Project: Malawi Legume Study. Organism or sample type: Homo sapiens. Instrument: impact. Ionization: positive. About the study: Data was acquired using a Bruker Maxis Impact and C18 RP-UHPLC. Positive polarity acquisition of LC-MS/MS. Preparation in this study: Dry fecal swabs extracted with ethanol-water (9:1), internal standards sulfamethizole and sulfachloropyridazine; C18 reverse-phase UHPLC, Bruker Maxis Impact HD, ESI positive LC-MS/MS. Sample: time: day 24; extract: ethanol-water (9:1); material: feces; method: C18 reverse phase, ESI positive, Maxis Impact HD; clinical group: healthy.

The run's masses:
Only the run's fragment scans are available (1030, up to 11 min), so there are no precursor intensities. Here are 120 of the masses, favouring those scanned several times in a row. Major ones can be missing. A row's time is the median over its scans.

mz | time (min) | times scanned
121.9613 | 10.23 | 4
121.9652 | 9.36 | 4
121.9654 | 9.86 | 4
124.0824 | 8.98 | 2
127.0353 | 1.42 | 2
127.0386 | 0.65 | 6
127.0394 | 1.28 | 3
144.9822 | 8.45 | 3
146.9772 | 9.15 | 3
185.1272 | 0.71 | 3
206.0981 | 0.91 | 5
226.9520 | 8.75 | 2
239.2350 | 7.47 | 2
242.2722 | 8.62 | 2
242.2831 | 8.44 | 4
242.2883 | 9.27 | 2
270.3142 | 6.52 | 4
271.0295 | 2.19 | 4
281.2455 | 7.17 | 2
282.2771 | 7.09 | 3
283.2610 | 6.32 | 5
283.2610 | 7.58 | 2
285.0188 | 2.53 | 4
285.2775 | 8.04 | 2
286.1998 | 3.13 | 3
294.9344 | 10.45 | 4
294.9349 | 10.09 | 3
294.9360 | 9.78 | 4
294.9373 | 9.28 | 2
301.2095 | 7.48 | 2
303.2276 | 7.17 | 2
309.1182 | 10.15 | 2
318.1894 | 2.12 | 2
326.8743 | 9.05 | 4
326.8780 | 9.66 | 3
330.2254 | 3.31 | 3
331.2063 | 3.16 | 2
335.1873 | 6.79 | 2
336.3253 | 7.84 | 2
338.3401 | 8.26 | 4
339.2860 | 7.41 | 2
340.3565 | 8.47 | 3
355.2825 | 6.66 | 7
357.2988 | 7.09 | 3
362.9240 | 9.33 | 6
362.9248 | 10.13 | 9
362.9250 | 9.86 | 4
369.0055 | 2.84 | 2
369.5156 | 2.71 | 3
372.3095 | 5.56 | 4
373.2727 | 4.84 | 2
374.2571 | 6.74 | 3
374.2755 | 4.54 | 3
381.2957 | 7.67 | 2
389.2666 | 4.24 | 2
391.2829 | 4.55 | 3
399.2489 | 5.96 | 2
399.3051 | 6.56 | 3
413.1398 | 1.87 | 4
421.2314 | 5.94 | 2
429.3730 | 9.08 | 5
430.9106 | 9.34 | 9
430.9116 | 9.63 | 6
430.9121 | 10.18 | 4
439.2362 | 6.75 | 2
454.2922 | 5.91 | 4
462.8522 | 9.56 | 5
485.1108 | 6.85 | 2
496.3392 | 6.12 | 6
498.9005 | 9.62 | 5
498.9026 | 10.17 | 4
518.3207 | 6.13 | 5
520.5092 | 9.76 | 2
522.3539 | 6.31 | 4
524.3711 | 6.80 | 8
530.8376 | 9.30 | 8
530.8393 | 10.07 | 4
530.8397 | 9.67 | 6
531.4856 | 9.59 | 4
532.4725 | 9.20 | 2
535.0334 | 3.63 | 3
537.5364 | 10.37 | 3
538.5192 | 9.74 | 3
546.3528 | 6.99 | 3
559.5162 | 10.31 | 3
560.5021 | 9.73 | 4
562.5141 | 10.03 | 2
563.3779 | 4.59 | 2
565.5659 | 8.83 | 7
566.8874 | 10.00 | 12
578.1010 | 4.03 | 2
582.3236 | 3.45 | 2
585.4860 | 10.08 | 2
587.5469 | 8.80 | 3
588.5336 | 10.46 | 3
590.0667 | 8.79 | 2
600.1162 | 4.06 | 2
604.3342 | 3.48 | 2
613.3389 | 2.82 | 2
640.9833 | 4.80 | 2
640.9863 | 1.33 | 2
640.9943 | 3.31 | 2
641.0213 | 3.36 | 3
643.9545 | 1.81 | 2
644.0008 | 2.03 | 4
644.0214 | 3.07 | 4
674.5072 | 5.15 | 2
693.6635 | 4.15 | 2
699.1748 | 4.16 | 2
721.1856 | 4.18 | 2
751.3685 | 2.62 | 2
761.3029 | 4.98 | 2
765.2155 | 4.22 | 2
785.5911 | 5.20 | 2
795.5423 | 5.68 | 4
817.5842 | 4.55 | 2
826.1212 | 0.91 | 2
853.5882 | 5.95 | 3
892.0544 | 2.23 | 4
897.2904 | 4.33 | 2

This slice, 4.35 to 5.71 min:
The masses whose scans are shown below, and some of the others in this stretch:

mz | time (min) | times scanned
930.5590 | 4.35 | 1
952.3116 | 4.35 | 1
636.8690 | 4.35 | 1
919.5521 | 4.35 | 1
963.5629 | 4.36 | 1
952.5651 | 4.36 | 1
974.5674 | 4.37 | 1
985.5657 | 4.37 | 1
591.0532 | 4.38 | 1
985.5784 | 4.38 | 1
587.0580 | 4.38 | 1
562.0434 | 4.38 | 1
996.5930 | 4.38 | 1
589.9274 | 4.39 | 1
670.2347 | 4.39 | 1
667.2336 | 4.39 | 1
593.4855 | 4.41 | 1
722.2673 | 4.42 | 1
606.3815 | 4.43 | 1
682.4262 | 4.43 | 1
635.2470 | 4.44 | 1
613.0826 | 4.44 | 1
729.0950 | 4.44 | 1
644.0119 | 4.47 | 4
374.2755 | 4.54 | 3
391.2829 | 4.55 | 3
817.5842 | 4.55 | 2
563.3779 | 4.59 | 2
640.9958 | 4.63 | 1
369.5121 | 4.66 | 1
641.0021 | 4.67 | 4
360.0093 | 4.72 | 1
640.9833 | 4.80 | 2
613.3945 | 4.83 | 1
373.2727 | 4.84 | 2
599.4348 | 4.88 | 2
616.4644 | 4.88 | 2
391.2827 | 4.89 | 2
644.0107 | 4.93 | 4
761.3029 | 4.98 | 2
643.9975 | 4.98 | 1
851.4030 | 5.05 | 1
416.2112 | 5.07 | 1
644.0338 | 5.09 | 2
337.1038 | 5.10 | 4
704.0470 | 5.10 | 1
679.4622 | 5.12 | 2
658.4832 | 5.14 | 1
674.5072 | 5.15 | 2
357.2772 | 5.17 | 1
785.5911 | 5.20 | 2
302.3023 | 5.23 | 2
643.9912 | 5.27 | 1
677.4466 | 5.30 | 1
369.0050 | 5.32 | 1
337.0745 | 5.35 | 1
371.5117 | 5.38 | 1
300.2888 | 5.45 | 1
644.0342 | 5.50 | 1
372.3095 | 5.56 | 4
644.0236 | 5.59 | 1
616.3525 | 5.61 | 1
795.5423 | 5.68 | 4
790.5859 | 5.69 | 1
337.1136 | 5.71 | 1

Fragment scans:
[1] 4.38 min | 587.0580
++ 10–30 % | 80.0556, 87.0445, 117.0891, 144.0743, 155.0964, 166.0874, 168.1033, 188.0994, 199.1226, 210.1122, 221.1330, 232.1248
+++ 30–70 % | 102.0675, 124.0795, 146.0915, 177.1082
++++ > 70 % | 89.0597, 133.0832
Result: Fragments with one fitting formula: 168.1033 C9H14NO2+, 146.0915 C5H12N3O2+, 89.0597 C4H9O2+, 87.0445 C4H7O2+. Often a marker: 89.0597 (polyethylene glycol unit); isomers are possible.

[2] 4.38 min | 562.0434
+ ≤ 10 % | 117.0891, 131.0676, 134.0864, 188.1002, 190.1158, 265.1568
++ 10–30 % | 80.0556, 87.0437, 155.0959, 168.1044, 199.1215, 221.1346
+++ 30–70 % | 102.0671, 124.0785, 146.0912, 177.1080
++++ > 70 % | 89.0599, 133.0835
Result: Fragments with one fitting formula: 146.0912 C5H12N3O2+, 89.0599 C4H9O2+, 87.0437 C4H7O2+. Often a marker: 89.0599 (polyethylene glycol unit); isomers are possible.

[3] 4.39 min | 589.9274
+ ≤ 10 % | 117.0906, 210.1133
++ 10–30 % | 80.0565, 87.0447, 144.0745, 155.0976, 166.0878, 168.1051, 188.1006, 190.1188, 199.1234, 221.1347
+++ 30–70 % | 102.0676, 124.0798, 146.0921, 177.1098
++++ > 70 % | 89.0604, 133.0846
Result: Fragments with one fitting formula: 89.0604 C4H9O2+, 87.0447 C4H7O2+. Often a marker: 89.0604 (polyethylene glycol unit); isomers are possible.

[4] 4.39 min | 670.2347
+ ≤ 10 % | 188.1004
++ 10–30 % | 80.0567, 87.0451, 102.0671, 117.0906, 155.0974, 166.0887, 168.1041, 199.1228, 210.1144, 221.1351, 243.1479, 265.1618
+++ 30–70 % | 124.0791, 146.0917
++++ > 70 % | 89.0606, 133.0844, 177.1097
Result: Fragments with one fitting formula: 146.0917 C5H12N3O2+, 89.0606 C4H9O2+, 87.0451 C4H7O2+. Often a marker: 89.0606 (polyethylene glycol unit); isomers are possible.

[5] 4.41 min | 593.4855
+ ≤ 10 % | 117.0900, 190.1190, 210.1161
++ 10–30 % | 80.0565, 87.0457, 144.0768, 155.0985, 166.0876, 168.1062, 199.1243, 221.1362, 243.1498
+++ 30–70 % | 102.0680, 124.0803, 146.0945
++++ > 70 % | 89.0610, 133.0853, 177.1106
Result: Fragments with one fitting formula: 166.0876 C9H12NO2+, 89.0610 C4H9O2+. Often a marker: 89.0610 (polyethylene glycol unit); isomers are possible.

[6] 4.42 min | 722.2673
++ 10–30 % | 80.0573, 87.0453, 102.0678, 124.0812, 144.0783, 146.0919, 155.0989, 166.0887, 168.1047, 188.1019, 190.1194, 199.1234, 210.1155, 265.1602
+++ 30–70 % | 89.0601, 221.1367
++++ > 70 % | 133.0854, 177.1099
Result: Fragments with one fitting formula: 89.0601 C4H9O2+, 87.0453 C4H7O2+. Often a marker: 89.0601 (polyethylene glycol unit); isomers are possible.

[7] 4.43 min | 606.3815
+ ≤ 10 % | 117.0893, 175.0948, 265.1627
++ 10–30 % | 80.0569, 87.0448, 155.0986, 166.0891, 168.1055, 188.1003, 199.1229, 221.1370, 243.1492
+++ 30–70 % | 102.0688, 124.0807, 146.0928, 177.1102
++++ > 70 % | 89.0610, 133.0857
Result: Fragments with one fitting formula: 89.0610 C4H9O2+, 87.0448 C4H7O2+. Often a marker: 89.0610 (polyethylene glycol unit); isomers are possible.

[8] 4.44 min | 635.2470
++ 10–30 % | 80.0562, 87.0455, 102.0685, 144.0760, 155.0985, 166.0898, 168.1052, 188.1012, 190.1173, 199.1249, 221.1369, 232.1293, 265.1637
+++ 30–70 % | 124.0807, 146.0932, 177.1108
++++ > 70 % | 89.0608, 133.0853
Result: Fragments with one fitting formula: 144.0760 C5H10N3O2+, 89.0608 C4H9O2+. Often a marker: 89.0608 (polyethylene glycol unit); isomers are possible.

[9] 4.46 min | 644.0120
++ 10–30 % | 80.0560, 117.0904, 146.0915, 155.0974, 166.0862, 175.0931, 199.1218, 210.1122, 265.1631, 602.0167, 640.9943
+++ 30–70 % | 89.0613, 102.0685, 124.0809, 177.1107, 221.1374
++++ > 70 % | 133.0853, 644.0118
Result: Fragments with one fitting formula: 146.0915 C5H12N3O2+.

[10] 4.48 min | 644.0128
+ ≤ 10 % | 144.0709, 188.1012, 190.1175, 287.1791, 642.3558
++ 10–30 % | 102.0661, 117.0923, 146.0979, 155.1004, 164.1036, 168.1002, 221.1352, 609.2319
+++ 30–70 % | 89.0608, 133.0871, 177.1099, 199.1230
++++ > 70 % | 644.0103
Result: Fragments with one fitting formula: 117.0923 C6H13O2+, 89.0608 C4H9O2+. Often a marker: 89.0608 (polyethylene glycol unit); isomers are possible.

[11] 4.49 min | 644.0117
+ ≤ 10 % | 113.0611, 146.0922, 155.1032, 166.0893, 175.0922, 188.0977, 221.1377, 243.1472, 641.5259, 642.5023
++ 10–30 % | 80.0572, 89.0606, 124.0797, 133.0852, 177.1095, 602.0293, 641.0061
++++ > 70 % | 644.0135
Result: Fragments with one fitting formula: 113.0611 C6H9O2+, 89.0606 C4H9O2+. Often a marker: 89.0606 (polyethylene glycol unit); isomers are possible.

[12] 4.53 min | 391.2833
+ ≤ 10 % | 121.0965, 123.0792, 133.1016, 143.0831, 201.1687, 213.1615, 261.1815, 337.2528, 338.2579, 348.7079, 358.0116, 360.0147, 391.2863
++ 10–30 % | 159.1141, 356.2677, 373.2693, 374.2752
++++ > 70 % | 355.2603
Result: The ion is C24H39O4+. This scan alone may not settle the call.

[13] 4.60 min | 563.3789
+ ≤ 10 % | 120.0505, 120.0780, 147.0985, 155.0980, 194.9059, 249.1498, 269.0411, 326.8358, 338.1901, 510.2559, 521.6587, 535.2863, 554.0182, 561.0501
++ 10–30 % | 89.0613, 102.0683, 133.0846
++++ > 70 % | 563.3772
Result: The ion is C27H56NaO10+. This ion alone may not settle the call.

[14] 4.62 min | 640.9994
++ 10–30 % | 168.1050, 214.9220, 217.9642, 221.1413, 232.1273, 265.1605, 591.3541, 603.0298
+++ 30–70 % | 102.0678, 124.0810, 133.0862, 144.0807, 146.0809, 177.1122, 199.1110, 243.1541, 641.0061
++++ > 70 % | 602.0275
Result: Fragments with one fitting formula: 146.0809 C6H12NO3+, 144.0807 C10H10N+.

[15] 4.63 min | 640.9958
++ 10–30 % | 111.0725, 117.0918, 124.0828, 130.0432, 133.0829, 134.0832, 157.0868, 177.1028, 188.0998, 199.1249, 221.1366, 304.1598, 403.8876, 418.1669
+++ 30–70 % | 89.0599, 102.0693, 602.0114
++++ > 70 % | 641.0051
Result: Fragments with one fitting formula: 117.0918 C6H13O2+, 89.0599 C4H9O2+. Often a marker: 89.0599 (polyethylene glycol unit); isomers are possible.

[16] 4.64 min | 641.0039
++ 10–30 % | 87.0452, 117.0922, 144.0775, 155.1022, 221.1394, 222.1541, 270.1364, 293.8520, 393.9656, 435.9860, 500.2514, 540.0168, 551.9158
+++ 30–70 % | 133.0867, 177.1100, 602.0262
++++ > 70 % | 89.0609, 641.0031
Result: Fragments with one fitting formula: 117.0922 C6H13O2+, 89.0609 C4H9O2+, 87.0452 C4H7O2+. Often a marker: 89.0609 (polyethylene glycol unit); isomers are possible.

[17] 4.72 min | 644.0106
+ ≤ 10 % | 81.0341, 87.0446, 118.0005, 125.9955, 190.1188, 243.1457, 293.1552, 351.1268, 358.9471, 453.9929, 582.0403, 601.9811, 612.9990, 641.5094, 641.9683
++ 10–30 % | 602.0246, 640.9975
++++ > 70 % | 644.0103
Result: Fragments with one fitting formula: 87.0446 C4H7O2+.

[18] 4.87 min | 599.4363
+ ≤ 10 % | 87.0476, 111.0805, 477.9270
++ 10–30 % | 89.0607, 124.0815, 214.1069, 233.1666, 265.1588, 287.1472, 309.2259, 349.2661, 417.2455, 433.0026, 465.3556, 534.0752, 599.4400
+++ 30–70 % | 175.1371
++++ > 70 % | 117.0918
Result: Ion formula probably C30H63O11+. Estimated probability 0.56.
Assigned peaks: 599.4400 = C30H63O11+ precursor | 465.3556 = C28H49O5+ | 309.2259 = C15H33O6+ | 287.1472 = C14H23O6+ | 265.1588 = C19H21O+ | 117.0918 = C6H13O2+ | 111.0805 = C7H11O+ | 89.0607 = C4H9O2+
Possible structures for C30H62O11 [M+H]+ (probability): PPG (10), CC(O)COC(C)COC(C)COC(C)COC(C)COC(C)COC(C)COC(C)COC(C)COC(C)CO 0.37 | CC(O)COC(C)COC(C)COC(C)COC(C)COCC(C)OCC(C)OCC(C)OCC(C)OCC(C)O 0.05 | something else 0.58

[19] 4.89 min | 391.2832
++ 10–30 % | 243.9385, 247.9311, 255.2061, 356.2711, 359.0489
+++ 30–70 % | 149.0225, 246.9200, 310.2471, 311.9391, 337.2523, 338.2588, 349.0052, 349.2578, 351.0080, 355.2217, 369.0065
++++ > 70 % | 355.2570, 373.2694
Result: Ion formula probably C24H39O4+. Some main peaks are unassigned, so the spectrum may be mixed.

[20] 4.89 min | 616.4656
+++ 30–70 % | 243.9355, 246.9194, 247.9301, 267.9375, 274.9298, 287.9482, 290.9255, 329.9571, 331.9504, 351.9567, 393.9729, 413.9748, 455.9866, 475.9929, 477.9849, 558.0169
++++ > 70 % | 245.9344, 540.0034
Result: Ion formula probably C30H66NO11+. This scan alone may not settle the call. Some main peaks are unassigned, so the spectrum may be mixed.

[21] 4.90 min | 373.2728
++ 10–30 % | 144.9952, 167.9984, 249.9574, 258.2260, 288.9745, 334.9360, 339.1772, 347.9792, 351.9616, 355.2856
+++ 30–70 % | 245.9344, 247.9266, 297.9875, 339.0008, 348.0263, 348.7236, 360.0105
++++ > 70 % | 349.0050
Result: The ion is C24H37O3+. This scan alone may not settle the call. Some main peaks are unassigned, so the spectrum may be mixed.

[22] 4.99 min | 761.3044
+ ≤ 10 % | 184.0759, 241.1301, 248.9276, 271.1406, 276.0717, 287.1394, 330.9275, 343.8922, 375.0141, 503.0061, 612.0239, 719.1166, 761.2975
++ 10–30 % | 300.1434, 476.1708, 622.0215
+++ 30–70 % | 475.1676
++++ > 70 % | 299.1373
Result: Ion formula probably C39H45N4O12+. Estimated probability 0.56.
Assigned peaks: 761.2975 = C39H45N4O12+ precursor | 287.1394 = C16H19N2O3+ | 276.0717 = C10H14NO8+ | 184.0759 = C12H10NO+

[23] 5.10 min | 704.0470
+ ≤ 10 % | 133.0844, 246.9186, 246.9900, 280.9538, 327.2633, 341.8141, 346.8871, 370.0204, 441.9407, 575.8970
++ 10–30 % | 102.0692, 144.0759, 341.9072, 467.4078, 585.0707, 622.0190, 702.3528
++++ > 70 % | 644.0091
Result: Fragments with one fitting formula: 144.0759 C5H10N3O2+.

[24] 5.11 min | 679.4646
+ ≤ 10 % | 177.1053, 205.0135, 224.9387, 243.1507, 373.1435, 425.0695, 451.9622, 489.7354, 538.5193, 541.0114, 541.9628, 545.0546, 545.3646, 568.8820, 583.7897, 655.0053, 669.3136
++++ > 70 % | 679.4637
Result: Ion formula probably C33H68NaO12+. This ion alone may not settle the call.

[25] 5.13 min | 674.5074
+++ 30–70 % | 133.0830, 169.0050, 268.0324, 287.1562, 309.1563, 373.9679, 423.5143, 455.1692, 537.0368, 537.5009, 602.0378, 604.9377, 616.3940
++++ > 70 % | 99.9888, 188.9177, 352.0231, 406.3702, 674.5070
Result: Ion formula probably C33H72NO12+. This scan alone may not settle the call. Some main peaks are unassigned, so the spectrum may be mixed.

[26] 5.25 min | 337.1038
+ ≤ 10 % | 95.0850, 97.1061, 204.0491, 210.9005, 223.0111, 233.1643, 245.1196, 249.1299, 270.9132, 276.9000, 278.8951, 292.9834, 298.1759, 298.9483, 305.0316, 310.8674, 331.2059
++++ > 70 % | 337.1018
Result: The ion is C18H18NaO5+. This ion alone may not settle the call.

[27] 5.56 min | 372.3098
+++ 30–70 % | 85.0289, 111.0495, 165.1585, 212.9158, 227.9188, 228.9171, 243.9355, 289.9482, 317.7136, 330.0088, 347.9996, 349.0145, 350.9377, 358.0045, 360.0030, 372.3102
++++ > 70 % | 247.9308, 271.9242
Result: The ion is C21H42NO4+. This scan alone may not settle the call. Some main peaks are unassigned, so the spectrum may be mixed.

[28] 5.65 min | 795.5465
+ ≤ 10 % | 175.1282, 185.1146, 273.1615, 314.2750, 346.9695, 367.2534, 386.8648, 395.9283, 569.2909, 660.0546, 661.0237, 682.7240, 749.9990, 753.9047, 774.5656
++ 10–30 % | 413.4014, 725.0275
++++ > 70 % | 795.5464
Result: Ion formula probably C39H80NaO14+. This ion alone may not settle the call.

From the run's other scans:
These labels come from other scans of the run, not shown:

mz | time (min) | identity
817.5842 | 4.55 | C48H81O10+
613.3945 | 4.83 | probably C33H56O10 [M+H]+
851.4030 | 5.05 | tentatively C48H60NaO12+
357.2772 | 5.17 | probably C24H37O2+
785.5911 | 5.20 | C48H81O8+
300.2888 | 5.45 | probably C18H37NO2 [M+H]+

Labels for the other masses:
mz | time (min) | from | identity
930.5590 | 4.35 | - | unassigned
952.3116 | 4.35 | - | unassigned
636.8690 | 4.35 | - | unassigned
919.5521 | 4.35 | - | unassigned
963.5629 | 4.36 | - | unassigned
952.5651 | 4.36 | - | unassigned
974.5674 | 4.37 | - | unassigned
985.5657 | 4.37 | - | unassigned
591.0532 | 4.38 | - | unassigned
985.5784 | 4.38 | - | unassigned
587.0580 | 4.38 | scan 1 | unassigned
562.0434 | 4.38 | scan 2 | unassigned
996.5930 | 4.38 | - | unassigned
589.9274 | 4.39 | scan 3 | unassigned
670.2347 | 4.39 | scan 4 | unassigned
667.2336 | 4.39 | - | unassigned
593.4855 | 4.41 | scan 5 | unassigned
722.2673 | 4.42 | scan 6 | unassigned
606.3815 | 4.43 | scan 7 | unassigned
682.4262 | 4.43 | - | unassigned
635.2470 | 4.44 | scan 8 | unassigned
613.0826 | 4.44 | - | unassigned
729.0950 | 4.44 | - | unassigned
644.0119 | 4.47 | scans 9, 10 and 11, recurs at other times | unassigned (perhaps background, or a peak's tail)
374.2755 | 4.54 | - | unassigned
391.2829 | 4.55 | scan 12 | probably C24H39O4+
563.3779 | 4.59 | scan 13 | probably C27H56NaO10+
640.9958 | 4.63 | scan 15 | unassigned
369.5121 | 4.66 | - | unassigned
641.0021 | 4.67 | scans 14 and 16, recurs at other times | unassigned (perhaps background, or a peak's tail)
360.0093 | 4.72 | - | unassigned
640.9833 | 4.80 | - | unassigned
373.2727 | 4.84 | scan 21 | probably C24H37O3+ (the spectrum may be mixed)
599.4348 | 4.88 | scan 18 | tentatively C30H63O11+
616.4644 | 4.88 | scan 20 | tentatively C30H66NO11+ (the spectrum may be mixed)
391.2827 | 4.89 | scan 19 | tentatively C24H39O4+ (the spectrum may be mixed)
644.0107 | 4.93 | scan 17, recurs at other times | unassigned (perhaps background, or a peak's tail)
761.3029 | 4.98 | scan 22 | tentatively C39H45N4O12+
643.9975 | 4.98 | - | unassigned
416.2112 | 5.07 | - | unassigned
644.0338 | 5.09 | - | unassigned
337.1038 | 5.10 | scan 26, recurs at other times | probably C18H18NaO5+ (perhaps background, or a peak's tail)
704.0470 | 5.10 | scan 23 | unassigned
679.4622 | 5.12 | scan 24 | tentatively C33H68NaO12+
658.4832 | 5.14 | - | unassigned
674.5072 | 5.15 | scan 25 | tentatively C33H72NO12+ (the spectrum may be mixed)
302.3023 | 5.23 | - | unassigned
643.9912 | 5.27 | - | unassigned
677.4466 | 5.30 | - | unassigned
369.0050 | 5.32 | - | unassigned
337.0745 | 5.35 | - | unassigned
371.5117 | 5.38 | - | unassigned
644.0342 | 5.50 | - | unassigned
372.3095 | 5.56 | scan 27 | probably C21H42NO4+ (the spectrum may be mixed)
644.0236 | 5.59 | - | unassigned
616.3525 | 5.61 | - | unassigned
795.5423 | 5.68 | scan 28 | tentatively C39H80NaO14+
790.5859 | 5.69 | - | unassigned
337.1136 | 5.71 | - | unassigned